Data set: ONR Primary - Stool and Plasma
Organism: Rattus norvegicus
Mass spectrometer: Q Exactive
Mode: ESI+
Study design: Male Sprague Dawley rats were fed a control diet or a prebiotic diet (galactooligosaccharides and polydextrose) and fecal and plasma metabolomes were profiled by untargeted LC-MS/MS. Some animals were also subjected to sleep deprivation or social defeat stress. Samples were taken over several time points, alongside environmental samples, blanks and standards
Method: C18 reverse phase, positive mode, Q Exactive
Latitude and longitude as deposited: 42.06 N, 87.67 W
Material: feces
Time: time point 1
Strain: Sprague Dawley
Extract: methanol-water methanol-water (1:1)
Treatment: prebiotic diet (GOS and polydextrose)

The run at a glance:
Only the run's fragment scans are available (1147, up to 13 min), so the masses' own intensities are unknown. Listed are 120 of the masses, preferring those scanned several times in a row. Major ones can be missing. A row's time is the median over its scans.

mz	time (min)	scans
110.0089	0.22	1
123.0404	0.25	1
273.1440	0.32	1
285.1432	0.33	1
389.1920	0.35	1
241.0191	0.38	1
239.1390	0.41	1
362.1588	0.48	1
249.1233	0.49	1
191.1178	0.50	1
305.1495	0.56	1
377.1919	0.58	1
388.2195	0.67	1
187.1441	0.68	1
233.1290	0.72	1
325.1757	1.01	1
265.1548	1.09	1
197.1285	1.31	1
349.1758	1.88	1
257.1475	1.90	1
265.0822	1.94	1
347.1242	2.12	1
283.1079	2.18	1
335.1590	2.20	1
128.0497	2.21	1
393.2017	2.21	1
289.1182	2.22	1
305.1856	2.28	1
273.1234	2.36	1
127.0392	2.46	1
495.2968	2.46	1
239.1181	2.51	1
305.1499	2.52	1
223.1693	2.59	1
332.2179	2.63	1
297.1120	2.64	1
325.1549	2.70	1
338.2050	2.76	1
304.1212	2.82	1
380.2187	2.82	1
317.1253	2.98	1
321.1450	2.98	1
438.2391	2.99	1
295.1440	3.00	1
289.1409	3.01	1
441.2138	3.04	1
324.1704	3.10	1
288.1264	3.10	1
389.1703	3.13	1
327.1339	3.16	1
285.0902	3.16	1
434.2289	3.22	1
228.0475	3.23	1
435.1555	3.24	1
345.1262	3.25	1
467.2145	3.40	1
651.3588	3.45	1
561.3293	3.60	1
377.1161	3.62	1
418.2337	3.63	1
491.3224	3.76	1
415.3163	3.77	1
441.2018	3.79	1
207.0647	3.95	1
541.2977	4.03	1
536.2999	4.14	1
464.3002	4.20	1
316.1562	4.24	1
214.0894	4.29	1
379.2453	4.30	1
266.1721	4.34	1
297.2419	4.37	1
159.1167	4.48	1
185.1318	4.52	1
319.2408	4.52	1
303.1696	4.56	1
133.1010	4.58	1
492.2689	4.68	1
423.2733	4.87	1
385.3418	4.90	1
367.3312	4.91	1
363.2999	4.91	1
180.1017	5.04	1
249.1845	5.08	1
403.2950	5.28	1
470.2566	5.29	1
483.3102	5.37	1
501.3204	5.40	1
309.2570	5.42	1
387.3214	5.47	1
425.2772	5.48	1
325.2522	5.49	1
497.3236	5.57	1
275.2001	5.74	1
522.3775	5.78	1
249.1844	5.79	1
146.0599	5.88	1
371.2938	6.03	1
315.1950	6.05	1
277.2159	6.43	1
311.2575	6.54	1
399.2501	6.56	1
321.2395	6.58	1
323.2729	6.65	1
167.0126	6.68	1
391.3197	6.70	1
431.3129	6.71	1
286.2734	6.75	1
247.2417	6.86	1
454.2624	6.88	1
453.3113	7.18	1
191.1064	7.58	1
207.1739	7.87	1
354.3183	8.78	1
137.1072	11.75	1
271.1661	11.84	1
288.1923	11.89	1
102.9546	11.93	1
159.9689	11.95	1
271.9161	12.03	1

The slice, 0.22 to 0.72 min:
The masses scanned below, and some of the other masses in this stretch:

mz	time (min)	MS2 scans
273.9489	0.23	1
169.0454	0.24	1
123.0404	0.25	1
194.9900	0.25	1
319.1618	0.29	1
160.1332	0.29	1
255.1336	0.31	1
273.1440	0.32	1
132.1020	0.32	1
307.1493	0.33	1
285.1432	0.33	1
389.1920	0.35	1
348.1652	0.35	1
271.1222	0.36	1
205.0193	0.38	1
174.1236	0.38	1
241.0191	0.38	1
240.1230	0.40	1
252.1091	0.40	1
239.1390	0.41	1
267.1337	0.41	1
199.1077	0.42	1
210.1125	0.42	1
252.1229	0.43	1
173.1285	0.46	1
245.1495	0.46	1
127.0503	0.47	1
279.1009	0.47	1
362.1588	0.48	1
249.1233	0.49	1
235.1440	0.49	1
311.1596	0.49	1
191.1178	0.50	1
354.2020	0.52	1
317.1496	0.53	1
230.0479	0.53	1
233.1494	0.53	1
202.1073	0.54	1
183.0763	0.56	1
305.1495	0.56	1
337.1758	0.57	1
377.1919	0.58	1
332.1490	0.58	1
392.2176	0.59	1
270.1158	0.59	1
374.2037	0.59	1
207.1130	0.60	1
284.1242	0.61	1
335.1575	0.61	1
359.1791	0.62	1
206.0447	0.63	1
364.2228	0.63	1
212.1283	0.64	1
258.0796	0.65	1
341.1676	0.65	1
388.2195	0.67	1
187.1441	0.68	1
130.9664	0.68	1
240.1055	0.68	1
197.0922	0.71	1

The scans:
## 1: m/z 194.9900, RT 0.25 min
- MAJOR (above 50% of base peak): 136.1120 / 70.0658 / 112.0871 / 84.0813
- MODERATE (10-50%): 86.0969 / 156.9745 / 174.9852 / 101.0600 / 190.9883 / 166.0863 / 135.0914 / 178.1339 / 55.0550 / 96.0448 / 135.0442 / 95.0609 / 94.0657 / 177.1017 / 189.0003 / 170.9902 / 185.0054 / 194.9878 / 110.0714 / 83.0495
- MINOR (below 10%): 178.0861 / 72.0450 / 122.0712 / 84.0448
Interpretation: Mass differences fit HF to 174.9852.

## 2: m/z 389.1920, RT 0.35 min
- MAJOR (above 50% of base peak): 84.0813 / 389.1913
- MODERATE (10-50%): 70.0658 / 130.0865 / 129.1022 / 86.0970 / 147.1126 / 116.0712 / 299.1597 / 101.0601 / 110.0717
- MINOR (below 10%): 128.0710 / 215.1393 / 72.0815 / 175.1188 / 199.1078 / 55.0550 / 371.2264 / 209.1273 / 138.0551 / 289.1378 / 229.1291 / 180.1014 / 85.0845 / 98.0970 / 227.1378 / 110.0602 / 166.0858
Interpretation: Low-mass fragments fit 147.1126 C6H15N2O2+, 138.0551 C7H8NO2+, 130.0865 C6H12NO2+, 129.1022 C6H13N2O+, 128.0710 C6H10NO2+, 116.0712 C5H10NO2+, 110.0717 C5H8N3+, 101.0601 C5H9O2+, 98.0970 C6H12N+, 86.0970 C5H12N+, 84.0813 C5H10N+, 72.0815 C4H10N+, 70.0658 C4H8N+. Often a marker: 86.0970 (leucine or isoleucine immonium), 84.0813 (lysine or pipecolate immonium), 70.0658 (proline immonium); isomers are possible. Tentative formulas, best first: C17H29N2O8+, score 0.40.

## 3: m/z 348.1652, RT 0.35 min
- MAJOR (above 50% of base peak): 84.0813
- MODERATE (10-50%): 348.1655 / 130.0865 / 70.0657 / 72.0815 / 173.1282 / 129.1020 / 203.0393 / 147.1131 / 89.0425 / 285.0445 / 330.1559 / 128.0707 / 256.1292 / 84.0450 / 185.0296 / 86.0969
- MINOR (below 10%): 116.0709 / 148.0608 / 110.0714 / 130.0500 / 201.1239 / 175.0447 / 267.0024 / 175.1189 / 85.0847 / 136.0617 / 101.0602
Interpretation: Best ion formula, uncertain: C15H26NO8+. This spectrum alone may not be enough to confirm it.
Peak assignments:
- 348.1655: precursor
- 330.1559: C15H24NO7+ (H2O lost)
- 185.0296: C4H9O8+ (C11H17N lost)
- 101.0602: C5H9O2+

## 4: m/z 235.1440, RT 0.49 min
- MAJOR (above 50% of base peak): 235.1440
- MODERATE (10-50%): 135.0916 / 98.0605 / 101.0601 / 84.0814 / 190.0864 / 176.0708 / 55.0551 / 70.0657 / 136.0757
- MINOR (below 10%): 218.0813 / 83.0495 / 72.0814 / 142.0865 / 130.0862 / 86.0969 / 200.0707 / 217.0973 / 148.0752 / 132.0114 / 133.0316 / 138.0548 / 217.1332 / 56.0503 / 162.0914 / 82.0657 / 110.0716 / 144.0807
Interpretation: Best ion formula, uncertain: C13H19N2O2+. This ion alone may not settle the call.
Peak assignments:
- 235.1440: precursor
- 217.1332: C13H17N2O+ (H2O lost)
- 190.0864: C11H12NO2+ (C2H7N lost)
- 176.0708: C10H10NO2+ (C3H9N lost)
- 162.0914: C10H12NO+ (C3H7NO lost)
- 148.0752: C9H10NO+ (C4H9NO lost)
- 144.0807: C10H10N+ (C3H9NO2 lost)
- 142.0865: C7H12NO2+ (C6H7N lost)
- 138.0548: C7H8NO2+ (C6H11N lost)
- 136.0757: C8H10NO+ (C5H9NO lost)
- 135.0916: C8H11N2+ (C5H8O2 lost)
- 130.0862: C6H12NO2+ (C7H7N lost)
- 101.0601: C5H9O2+ (C8H10N2 lost)
- 98.0605: C5H8NO+ (C8H11NO lost)
- 86.0969: C5H12N+ (C8H7NO2 lost)
- 84.0814: C5H10N+ (C8H9NO2 lost)
- 83.0495: C5H7O+ (C8H12N2O lost)
- 82.0657: C5H8N+ (C8H11NO2 lost)
- 72.0814: C4H10N+ (C9H9NO2 lost)
- 70.0657: C4H8N+ (C9H11NO2 lost)
- 56.0503: C3H6N+ (C10H13NO2 lost)
- 55.0551: C4H7+ (C9H12N2O2 lost)

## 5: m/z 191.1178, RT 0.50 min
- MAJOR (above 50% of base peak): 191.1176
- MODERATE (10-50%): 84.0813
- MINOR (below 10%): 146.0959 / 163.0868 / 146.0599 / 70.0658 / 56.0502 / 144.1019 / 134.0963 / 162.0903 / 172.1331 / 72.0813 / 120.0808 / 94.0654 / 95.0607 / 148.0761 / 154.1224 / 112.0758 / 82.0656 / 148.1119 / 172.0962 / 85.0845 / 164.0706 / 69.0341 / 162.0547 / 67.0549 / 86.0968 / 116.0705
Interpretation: The ion is C11H15N2O+.
Peak assignments:
- 191.1176: precursor
- 163.0868: C9H11N2O+ (C2H4 lost)
- 148.1119: C10H14N+ (HNCO lost)
- 148.0761: C9H10NO+ (C2H5N lost)
- 146.0959: C10H12N+ (CH3NO lost)
- 146.0599: C9H8NO+ (C2H7N lost)
- 134.0963: C9H12N+ (C2H3NO lost)
- 120.0808: C8H10N+ (C3H5NO lost)
- 112.0758: C6H10NO+ (C5H5N lost)
- 95.0607: C5H7N2+ (C6H8O lost)
- 94.0654: C6H8N+ (C5H7NO lost)
- 86.0968: C5H12N+ (C6H3NO lost)
- 84.0813: C5H10N+ (C6H5NO lost)
- 82.0656: C5H8N+ (C6H7NO lost)
- 72.0813: C4H10N+ (C7H5NO lost)
- 70.0658: C4H8N+ (C7H7NO lost)
- 69.0341: C4H5O+ (C7H10N2 lost)
- 67.0549: C5H7+ (C6H8N2O lost)
- 56.0502: C3H6N+ (C8H9NO lost)

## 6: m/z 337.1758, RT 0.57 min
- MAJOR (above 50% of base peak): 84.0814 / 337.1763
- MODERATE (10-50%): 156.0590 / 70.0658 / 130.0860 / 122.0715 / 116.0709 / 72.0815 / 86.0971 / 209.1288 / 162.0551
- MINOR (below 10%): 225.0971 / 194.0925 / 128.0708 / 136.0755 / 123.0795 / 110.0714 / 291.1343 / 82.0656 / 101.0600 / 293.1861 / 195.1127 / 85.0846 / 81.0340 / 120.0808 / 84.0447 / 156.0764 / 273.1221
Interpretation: Best ion formula, uncertain: C17H25N2O5+. Possibly formed in the source.
Peak assignments:
- 337.1763: precursor
- 293.1861: C16H25N2O3+ (CO2 lost)
- 291.1343: C15H19N2O4+ (C2H6O lost)
- 209.1288: C11H17N2O2+ (C6H8O3 lost)
- 195.1127: C10H15N2O2+ (C7H10O3 lost)
- 162.0551: C9H8NO2+ (C8H17NO3 lost)
- 136.0755: C8H10NO+
- 130.0860: C6H12NO2+
- 128.0708: C6H10NO2+
- 120.0808: C8H10N+
- 116.0709: C5H10NO2+
- 101.0600: C5H9O2+
- 86.0971: C5H12N+
- 84.0814: C5H10N+
- 84.0447: C4H6NO+
- 82.0656: C5H8N+
- 81.0340: C5H5O+
- 72.0815: C4H10N+
- 70.0658: C4H8N+

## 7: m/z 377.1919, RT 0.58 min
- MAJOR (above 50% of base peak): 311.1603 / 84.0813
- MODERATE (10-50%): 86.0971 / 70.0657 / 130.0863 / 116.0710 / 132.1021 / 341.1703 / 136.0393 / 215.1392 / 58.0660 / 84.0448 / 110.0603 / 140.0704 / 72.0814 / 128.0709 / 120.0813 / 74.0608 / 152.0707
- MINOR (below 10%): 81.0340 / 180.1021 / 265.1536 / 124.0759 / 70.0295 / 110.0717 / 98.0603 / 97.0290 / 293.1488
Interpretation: Best ion formula, uncertain: C16H29N2O8+. This spectrum alone may not be enough to confirm it.
Peak assignments:
- 341.1703: C16H25N2O6+ (2 H2O lost)
- 311.1603: C15H23N2O5+
- 215.1392: C10H19N2O3+ (C6H10O5 lost)
- 180.1021: C10H14NO2+ (C6H15NO6 lost)
- 152.0707: C8H10NO2+
- 140.0704: C7H10NO2+
- 136.0393: C7H6NO2+
- 132.1021: C6H14NO2+
- 130.0863: C6H12NO2+
- 128.0709: C6H10NO2+
- 124.0759: C7H10NO+
- 120.0813: C8H10N+
- 116.0710: C5H10NO2+
- 110.0603: C6H8NO+
- 98.0603: C5H8NO+
- 97.0290: C5H5O2+
- 86.0971: C5H12N+
- 84.0813: C5H10N+
- 84.0448: C4H6NO+
- 81.0340: C5H5O+
- 74.0608: C3H8NO+
- 72.0814: C4H10N+
- 70.0657: C4H8N+
- 70.0295: C3H4NO+
- 58.0660: C3H8N+

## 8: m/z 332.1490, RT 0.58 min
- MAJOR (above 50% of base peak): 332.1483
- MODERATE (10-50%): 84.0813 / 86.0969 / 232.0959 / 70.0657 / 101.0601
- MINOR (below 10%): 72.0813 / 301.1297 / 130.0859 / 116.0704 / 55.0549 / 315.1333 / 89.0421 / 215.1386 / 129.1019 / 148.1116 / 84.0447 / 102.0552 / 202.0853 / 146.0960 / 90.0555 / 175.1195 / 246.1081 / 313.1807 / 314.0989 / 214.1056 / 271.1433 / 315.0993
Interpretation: Best ion formula, uncertain: C18H22NO5+.
Peak assignments:
- 332.1483: precursor
- 148.1116: C10H14N+ (C8H8O5 lost)
- 146.0960: C10H12N+ (C8H10O5 lost)
- 130.0859: C6H12NO2+
- 116.0704: C5H10NO2+
- 102.0552: C4H8NO2+
- 101.0601: C5H9O2+
- 90.0555: C3H8NO2+
- 86.0969: C5H12N+
- 84.0813: C5H10N+
- 84.0447: C4H6NO+
- 72.0813: C4H10N+
- 70.0657: C4H8N+
- 55.0549: C4H7+

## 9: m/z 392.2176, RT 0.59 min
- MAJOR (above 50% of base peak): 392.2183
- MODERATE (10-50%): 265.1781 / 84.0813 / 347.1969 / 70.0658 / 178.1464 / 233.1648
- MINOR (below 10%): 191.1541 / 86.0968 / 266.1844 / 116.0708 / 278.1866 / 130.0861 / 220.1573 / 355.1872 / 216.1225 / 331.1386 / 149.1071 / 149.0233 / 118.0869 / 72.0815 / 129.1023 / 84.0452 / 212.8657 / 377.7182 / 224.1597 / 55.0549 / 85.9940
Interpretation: Best ion formula, uncertain: C20H30N3O5+. This spectrum alone may not be enough to confirm it.
Peak assignments:
- 392.2183: precursor
- 347.1969: C19H27N2O4+ (CH3NO lost)
- 278.1866: C15H24N3O2+ (C5H6O3 lost)
- 265.1781: C14H23N3O2+•
- 233.1648: C14H21N2O+ (C6H9NO4 lost)
- 220.1573: C13H20N2O+•
- 216.1225: C10H18NO4+ (C10H12N2O lost)
- 191.1541: C12H19N2+
- 178.1464: C11H18N2+•
- 149.1071: C9H13N2+
- 149.0233: C8H5O3+
- 130.0861: C6H12NO2+
- 129.1023: C6H13N2O+
- 118.0869: C5H12NO2+
- 116.0708: C5H10NO2+
- 86.0968: C5H12N+
- 84.0813: C5H10N+
- 84.0452: C4H6NO+
- 72.0815: C4H10N+
- 70.0658: C4H8N+
- 55.0549: C4H7+

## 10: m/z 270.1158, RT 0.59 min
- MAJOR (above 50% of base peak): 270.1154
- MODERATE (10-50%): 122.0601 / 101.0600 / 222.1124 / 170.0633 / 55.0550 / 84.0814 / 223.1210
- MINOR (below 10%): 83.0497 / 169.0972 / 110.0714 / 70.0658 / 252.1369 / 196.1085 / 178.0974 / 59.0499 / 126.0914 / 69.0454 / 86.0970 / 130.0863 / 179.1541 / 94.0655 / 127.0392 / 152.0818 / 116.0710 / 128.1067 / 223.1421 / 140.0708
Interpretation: Mass differences fit CH4S to 222.1124. Tentative formulas, best first: C13H20NO3S+, score 0.61. The first would be C13H19NO3S as [M+H]+. If C13H20NO3S+: assigned ions: 222.1124 C12H16NO3+, 170.0633 C8H12NOS+, 140.0708 C7H10NO2+, 130.0863 C6H12NO2+, 128.1067 C7H14NO+, 127.0392 C6H7O3+, 126.0914 C7H12NO+, 122.0601 C7H8NO+, 116.0710 C5H10NO2+, 101.0600 C5H9O2+, 94.0655 C6H8N+, 86.0970 C5H12N+, 84.0814 C5H10N+, 83.0497 C5H7O+, 70.0658 C4H8N+, 59.0499 C3H7O+, 55.0550 C4H7+.

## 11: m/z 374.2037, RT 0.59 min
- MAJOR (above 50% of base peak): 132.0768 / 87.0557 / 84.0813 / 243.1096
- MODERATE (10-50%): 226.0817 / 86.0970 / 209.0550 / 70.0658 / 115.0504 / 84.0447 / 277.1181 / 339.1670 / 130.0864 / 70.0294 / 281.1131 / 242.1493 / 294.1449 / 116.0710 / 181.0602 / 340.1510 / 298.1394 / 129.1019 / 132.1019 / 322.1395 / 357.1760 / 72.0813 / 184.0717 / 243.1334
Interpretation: [M+H]+ of C15H27N5O6; a weak lead is Asn-Gln-Ile, CCC(C)C(NC(=O)C(CCC(N)=O)NC(=O)C(N)CC(N)=O)C(=O)O or something close to it. Likely class: Polypeptides.
Structure candidates for C15H27N5O6 [M+H]+, most likely first:
- Asn-Gln-Ile, CCC(C)C(NC(=O)C(CCC(N)=O)NC(=O)C(N)CC(N)=O)C(=O)O, p=20%
- Asn-Gln-Leu, CC(C)CC(NC(=O)C(CCC(N)=O)NC(=O)C(N)CC(N)=O)C(=O)O, p=11%
- none of these, p=69%
Peak assignments:
- 357.1760: C15H25N4O6+ (NH3 lost)
- 339.1670: C15H23N4O5+ (H2O + NH3 lost)
- 298.1394: C13H20N3O5+ (C2H8N2O lost)
- 294.1449: C14H20N3O4+
- 281.1131: C13H17N2O5+
- 277.1181: C14H17N2O4+
- 243.1334: C11H19N2O4+ (C4H9N3O2 lost)
- 243.1096: C9H15N4O4+ (C6H13NO2 lost)
- 242.1493: C11H20N3O3+ (C4H8N2O3 lost)
- 226.0817: C9H12N3O4+ (C6H16N2O2 lost)
- 184.0717: C7H10N3O3+ (C8H18N2O3 lost)
- 181.0602: C8H9N2O3+ (C7H19N3O3 lost)
- 132.1019: C6H14NO2+
- 132.0768: C4H10N3O2+
- 130.0864: C6H12NO2+
- 129.1019: C6H13N2O+
- 116.0710: C5H10NO2+
- 115.0504: C4H7N2O2+
- 87.0557: C3H7N2O+
- 86.0970: C5H12N+
- 84.0813: C5H10N+
- 84.0447: C4H6NO+
- 72.0813: C4H10N+
- 70.0658: C4H8N+
- 70.0294: C3H4NO+

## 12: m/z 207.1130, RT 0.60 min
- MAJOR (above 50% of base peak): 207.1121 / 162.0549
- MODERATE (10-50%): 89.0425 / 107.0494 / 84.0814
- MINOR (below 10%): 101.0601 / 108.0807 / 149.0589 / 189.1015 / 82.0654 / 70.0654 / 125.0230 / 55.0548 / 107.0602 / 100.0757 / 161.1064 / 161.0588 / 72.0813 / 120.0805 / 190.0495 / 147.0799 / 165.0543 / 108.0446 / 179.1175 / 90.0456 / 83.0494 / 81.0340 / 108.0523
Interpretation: Best ion formula, uncertain: C11H15N2O2+. This scan alone may not settle the call.
Peak assignments:
- 207.1121: precursor
- 179.1175: C10H15N2O+ (CO lost)
- 162.0549: C9H8NO2+ (C2H7N lost)
- 149.0589: C9H9O2+ (C2H6N2 lost)
- 147.0799: C10H11O+ (CH4N2O lost)
- 120.0805: C8H10N+ (C3H5NO2 lost)
- 108.0807: C7H10N+ (C4H5NO2 lost)
- 108.0446: C6H6NO+ (C5H9NO lost)
- 107.0602: C6H7N2+ (C5H8O2 lost)
- 107.0494: C7H7O+ (C4H8N2O lost)
- 101.0601: C5H9O2+ (C6H6N2 lost)
- 100.0757: C5H10NO+ (C6H5NO lost)
- 84.0814: C5H10N+ (C6H5NO2 lost)
- 83.0494: C5H7O+ (C6H8N2O lost)
- 82.0654: C5H8N+ (C6H7NO2 lost)
- 81.0340: C5H5O+ (C6H10N2O lost)
- 72.0813: C4H10N+ (C7H5NO2 lost)
- 70.0654: C4H8N+ (C7H7NO2 lost)
- 55.0548: C4H7+ (C7H8N2O2 lost)

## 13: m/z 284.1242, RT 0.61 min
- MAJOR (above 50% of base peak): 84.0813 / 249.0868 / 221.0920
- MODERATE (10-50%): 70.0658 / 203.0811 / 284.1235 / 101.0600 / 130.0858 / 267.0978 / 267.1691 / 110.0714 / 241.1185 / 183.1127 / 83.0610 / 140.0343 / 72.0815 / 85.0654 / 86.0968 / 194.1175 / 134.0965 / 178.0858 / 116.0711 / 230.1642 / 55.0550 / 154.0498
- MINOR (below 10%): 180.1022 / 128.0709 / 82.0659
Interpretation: The ion is C12H18N3O5+. Likely class: Carboxylic acids and derivatives.
Peak assignments:
- 284.1235: precursor
- 267.0978: C12H15N2O5+ (NH3 lost)
- 249.0868: C12H13N2O4+ (H2O + NH3 lost)
- 241.1185: C11H17N2O4+ (HNCO lost)
- 221.0920: C11H13N2O3+ (CH5NO2 lost)
- 203.0811: C11H11N2O2+
- 194.1175: C11H16NO2+ (CH2N2O3 lost)
- 183.1127: C9H15N2O2+ (C3H3NO3 lost)
- 180.1022: C10H14NO2+ (C2H4N2O3 lost)
- 178.0858: C10H12NO2+ (C2H6N2O3 lost)
- 154.0498: C7H8NO3+ (C5H10N2O2 lost)
- 140.0343: C6H6NO3+ (C6H12N2O2 lost)
- 134.0965: C9H12N+ (C3H6N2O5 lost)
- 130.0858: C6H12NO2+ (C6H6N2O3 lost)
- 128.0709: C6H10NO2+ (C6H8N2O3 lost)
- 116.0711: C5H10NO2+ (C7H8N2O3 lost)
- 110.0714: C5H8N3+ (C7H10O5 lost)
- 101.0600: C5H9O2+ (C7H9N3O3 lost)
- 86.0968: C5H12N+ (C7H6N2O5 lost)
- 85.0654: C5H9O+ (C7H9N3O4 lost)
- 84.0813: C5H10N+
- 83.0610: C4H7N2+
- 82.0659: C5H8N+
- 72.0815: C4H10N+
- 70.0658: C4H8N+
- 55.0550: C4H7+

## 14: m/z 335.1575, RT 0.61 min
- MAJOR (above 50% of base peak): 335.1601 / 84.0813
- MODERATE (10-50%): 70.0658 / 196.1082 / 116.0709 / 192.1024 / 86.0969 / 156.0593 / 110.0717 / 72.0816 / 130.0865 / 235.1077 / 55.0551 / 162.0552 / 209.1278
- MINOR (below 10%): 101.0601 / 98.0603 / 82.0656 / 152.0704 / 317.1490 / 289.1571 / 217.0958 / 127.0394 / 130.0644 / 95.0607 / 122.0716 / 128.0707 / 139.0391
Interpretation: Best ion formula, uncertain: C15H24N2NaO5+. This ion alone may not settle the call.
Peak assignments:
- 335.1601: precursor
- 235.1077: C12H15N2O3+
- 217.0958: C10H14N2NaO2+ (C5H10O3 lost)
- 209.1278: C11H17N2O2+ (C4H7NaO3 lost)
- 192.1024: C11H14NO2+ (C4H10NNaO3 lost)
- 162.0552: C9H8NO2+
- 152.0704: C8H10NO2+ (C7H14NNaO3 lost)
- 139.0391: C7H7O3+ (C8H17N2NaO2 lost)
- 130.0865: C6H12NO2+
- 130.0644: C9H8N+
- 128.0707: C6H10NO2+
- 127.0394: C6H7O3+
- 116.0709: C5H10NO2+
- 101.0601: C5H9O2+
- 98.0603: C5H8NO+
- 95.0607: C5H7N2+
- 86.0969: C5H12N+
- 84.0813: C5H10N+
- 82.0656: C5H8N+
- 72.0816: C4H10N+
- 70.0658: C4H8N+
- 55.0551: C4H7+

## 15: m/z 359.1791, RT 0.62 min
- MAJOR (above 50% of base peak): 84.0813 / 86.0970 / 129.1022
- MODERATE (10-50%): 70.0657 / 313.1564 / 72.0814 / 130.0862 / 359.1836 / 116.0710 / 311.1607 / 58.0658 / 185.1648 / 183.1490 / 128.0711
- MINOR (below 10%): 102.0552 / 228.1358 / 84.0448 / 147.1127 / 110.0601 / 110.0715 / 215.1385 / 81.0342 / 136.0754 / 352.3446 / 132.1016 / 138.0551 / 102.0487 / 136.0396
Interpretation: Low-mass fragments fit 147.1127 C6H15N2O2+, 138.0551 C7H8NO2+, 130.0862 C6H12NO2+, 129.1022 C6H13N2O+, 128.0711 C6H10NO2+, 116.0710 C5H10NO2+, 110.0715 C5H8N3+, 110.0601 C6H8NO+, 102.0552 C4H8NO2+, 86.0970 C5H12N+, 84.0813 C5H10N+, 84.0448 C4H6NO+, 81.0342 C5H5O+, 72.0814 C4H10N+, 70.0657 C4H8N+, 58.0658 C3H8N+. Often a marker: 86.0970 (leucine or isoleucine immonium), 84.0813 (lysine or pipecolate immonium), 70.0657 (proline immonium); isomers are possible.

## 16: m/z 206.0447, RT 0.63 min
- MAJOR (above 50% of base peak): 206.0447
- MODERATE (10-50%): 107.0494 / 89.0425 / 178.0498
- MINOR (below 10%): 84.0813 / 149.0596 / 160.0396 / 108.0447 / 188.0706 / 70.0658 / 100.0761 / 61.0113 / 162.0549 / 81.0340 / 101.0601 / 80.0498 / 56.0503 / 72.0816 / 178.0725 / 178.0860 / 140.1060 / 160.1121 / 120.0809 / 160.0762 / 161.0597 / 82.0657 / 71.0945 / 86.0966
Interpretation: Best ion formula, uncertain: C10H8NO4+. This scan alone may not settle the call.

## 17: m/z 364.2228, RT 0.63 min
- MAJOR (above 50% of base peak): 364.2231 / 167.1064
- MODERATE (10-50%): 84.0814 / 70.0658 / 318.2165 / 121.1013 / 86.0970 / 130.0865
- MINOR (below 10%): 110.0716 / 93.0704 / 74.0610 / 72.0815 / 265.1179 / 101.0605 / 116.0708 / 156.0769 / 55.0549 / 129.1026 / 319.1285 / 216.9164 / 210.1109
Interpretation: Best ion formula, uncertain: C19H30N3O4+.
Peak assignments:
- 364.2231: precursor
- 265.1179: C13H17N2O4+ (C6H13N lost)
- 167.1064: C10H15O2+ (C9H15N3O2 lost)
- 156.0769: C6H10N3O2+
- 130.0865: C6H12NO2+
- 129.1026: C6H13N2O+
- 121.1013: C9H13+
- 116.0708: C5H10NO2+
- 110.0716: C5H8N3+
- 101.0605: C5H9O2+
- 93.0704: C7H9+
- 86.0970: C5H12N+
- 84.0814: C5H10N+
- 74.0610: C3H8NO+
- 72.0815: C4H10N+
- 70.0658: C4H8N+
- 55.0549: C4H7+

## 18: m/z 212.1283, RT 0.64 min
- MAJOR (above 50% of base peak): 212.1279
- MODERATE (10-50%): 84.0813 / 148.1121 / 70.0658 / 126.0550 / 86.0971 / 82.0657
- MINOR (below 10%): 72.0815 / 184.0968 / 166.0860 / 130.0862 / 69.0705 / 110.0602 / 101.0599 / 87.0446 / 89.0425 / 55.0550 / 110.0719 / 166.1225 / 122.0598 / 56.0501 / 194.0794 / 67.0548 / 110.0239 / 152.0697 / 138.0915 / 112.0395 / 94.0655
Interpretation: Best ion formula, uncertain: C11H18NO3+.
Peak assignments:
- 212.1279: precursor
- 184.0968: C9H14NO3+ (C2H4 lost)
- 166.1225: C10H16NO+ (CH2O2 lost)
- 166.0860: C9H12NO2+ (C2H6O lost)
- 148.1121: C10H14N+ (CH2O2 + H2O lost)
- 138.0915: C8H12NO+ (C3H6O2 lost)
- 130.0862: C6H12NO2+ (C5H6O lost)
- 126.0550: C6H8NO2+ (C5H10O lost)
- 122.0598: C7H8NO+ (C4H10O2 lost)
- 112.0395: C5H6NO2+ (C6H12O lost)
- 110.0602: C6H8NO+ (C5H10O2 lost)
- 110.0239: C5H4NO2+ (C6H14O lost)
- 101.0599: C5H9O2+ (C6H9NO lost)
- 94.0655: C6H8N+ (C5H10O3 lost)
- 87.0446: C4H7O2+ (C7H11NO lost)
- 86.0971: C5H12N+ (C6H6O3 lost)
- 84.0813: C5H10N+ (C6H8O3 lost)
- 82.0657: C5H8N+ (C6H10O3 lost)
- 72.0815: C4H10N+ (C7H8O3 lost)
- 70.0658: C4H8N+ (C7H10O3 lost)
- 69.0705: C5H9+ (C6H9NO3 lost)
- 67.0548: C5H7+ (C6H11NO3 lost)
- 56.0501: C3H6N+ (C8H12O3 lost)
- 55.0550: C4H7+ (C7H11NO3 lost)

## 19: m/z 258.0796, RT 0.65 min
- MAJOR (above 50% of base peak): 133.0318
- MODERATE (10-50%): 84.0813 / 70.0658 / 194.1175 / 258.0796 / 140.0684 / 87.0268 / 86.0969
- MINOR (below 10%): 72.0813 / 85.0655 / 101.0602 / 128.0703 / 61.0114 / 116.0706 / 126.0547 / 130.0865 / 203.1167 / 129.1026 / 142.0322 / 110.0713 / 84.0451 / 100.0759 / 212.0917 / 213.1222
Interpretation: Low-mass fragments fit 130.0865 C6H12NO2+, 116.0706 C5H10NO2+, 101.0602 C5H9O2+, 86.0969 C5H12N+, 85.0655 C5H9O+, 84.0813 C5H10N+, 72.0813 C4H10N+, 70.0658 C4H8N+. Often a marker: 84.0813 (lysine or pipecolate immonium), 70.0658 (proline immonium); isomers are possible. Tentative formulas, best first: C11H16NO4S+, score 0.47.

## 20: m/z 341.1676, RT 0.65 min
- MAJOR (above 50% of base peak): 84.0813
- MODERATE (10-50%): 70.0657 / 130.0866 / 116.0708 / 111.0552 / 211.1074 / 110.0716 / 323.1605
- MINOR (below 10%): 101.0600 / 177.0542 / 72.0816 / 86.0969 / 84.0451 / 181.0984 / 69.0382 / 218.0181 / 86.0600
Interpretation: Low-mass fragments fit 130.0866 C6H12NO2+, 116.0708 C5H10NO2+, 111.0552 C5H7N2O+, 110.0716 C5H8N3+, 101.0600 C5H9O2+, 86.0969 C5H12N+, 84.0813 C5H10N+, 84.0451 C4H6NO+, 70.0657 C4H8N+. Often a marker: 84.0813 (lysine or pipecolate immonium), 70.0657 (proline immonium); isomers are possible. Tentative formulas, best first: C14H26N2NaO6+, score 0.10.

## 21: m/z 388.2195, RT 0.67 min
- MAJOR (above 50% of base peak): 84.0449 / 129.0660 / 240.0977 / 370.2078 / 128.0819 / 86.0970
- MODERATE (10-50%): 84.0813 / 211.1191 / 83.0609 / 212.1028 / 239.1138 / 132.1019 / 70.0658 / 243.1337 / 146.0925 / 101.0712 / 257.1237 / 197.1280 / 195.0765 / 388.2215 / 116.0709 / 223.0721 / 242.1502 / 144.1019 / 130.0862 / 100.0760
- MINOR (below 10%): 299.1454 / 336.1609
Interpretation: C16H30N5O6+; most likely C16H29N5O6 as [M+H]+. No structure assigned.
Structure candidates for C16H29N5O6 [M+H]+, most likely first:
- Gln-Gln-Leu, CC(C)CC(NC(=O)C(CCC(N)=O)NC(=O)C(N)CCC(N)=O)C(=O)O, p=28%
- Gln-Gln-Ile, CCC(C)C(NC(=O)C(CCC(N)=O)NC(=O)C(N)CCC(N)=O)C(=O)O, p=15%
- none of these, p=57%
Peak assignments:
- 388.2215: precursor
- 370.2078: C16H28N5O5+ (H2O lost)
- 243.1337: C11H19N2O4+ (C5H11N3O2 lost)
- 242.1502: C11H20N3O3+ (C5H10N2O3 lost)
- 240.0977: C10H14N3O4+ (C6H16N2O2 lost)
- 239.1138: C10H15N4O3+ (C6H15NO3 lost)
- 212.1028: C9H14N3O3+ (C7H16N2O3 lost)
- 211.1191: C9H15N4O2+ (C7H15NO4 lost)
- 197.1280: C10H17N2O2+ (C6H13N3O4 lost)
- 195.0765: C9H11N2O3+ (C7H19N3O3 lost)
- 146.0925: C5H12N3O2+
- 144.1019: C7H14NO2+
- 132.1019: C6H14NO2+
- 129.0660: C5H9N2O2+
- 128.0819: C5H10N3O+
- 116.0709: C5H10NO2+
- 101.0712: C4H9N2O+
- 100.0760: C5H10NO+
- 86.0970: C5H12N+
- 84.0813: C5H10N+
- 84.0449: C4H6NO+
- 83.0609: C4H7N2+
- 70.0658: C4H8N+

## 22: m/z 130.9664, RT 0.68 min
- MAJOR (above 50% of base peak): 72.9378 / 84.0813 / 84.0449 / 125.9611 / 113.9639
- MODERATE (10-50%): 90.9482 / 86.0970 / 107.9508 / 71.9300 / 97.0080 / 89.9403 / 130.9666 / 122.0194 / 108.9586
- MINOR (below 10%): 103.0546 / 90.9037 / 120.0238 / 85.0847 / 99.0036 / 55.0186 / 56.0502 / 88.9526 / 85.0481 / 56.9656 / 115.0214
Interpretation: Likely inorganic or metal-containing ion.

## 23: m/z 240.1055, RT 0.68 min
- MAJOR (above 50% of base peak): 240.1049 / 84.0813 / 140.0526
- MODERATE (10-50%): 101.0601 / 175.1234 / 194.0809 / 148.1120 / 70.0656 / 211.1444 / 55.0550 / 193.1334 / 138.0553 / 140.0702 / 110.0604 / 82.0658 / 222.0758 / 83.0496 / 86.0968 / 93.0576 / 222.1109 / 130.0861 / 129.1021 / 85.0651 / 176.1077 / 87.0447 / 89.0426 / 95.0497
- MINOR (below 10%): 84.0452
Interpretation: Low-mass fragments fit 148.1120 C10H14N+, 138.0553 C7H8NO2+, 110.0604 C6H8NO+, 101.0601 C5H9O2+, 95.0497 C6H7O+, 87.0447 C4H7O2+, 86.0968 C5H12N+, 85.0651 C5H9O+, 84.0813 C5H10N+, 83.0496 C5H7O+, 82.0658 C5H8N+, 70.0656 C4H8N+. Often a marker: 86.0968 (leucine or isoleucine immonium), 84.0813 (lysine or pipecolate immonium), 70.0656 (proline immonium); isomers are possible. Tentative formulas, best first: C12H18NO2S+, score 0.41.

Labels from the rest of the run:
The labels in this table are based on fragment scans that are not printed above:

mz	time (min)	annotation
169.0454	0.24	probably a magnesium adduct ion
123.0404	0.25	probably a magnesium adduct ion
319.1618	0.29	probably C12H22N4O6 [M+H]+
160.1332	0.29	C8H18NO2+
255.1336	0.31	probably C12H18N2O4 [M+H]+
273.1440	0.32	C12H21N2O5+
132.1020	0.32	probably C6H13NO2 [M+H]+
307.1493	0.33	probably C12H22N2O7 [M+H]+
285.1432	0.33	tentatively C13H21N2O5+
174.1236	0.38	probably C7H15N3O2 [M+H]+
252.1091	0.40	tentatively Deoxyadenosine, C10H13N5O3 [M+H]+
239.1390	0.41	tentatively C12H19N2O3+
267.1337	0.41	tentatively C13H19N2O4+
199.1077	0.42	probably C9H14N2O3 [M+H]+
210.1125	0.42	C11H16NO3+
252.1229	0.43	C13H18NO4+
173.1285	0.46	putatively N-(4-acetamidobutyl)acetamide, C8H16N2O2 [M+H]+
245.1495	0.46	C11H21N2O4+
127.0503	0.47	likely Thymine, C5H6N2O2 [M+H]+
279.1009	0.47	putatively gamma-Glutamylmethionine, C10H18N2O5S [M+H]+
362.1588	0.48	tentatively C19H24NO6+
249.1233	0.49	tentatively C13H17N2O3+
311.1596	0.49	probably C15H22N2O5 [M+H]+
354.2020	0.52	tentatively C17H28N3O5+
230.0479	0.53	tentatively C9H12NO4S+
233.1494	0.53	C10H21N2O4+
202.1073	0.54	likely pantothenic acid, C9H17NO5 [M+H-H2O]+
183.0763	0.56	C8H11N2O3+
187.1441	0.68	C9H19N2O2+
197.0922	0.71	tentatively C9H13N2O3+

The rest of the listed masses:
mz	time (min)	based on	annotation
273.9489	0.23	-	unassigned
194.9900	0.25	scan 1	unassigned
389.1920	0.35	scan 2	unassigned
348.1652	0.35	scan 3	tentatively C15H26NO8+
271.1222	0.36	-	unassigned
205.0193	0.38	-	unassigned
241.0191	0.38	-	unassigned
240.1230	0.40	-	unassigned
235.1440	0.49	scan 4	tentatively C13H19N2O2+
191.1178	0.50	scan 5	C11H15N2O+
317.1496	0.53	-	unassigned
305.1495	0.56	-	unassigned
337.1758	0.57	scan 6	tentatively C17H25N2O5+
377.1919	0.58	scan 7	tentatively C16H29N2O8+
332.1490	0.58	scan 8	tentatively C18H22NO5+
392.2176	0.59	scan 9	tentatively C20H30N3O5+
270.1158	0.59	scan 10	unassigned
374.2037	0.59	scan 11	tentatively Asn-Gln-Ile or an isomer, C15H27N5O6 [M+H]+
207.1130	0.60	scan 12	tentatively C11H15N2O2+
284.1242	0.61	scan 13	C12H18N3O5+
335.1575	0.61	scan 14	tentatively C15H24N2NaO5+
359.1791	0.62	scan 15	unassigned
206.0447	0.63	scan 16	tentatively C10H8NO4+
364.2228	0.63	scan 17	tentatively C19H30N3O4+
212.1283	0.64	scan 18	tentatively C11H18NO3+
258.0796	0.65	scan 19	unassigned
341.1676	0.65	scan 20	unassigned
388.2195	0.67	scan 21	probably C16H29N5O6 [M+H]+
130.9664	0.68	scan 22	probably an inorganic or metal-containing ion
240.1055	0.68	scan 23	unassigned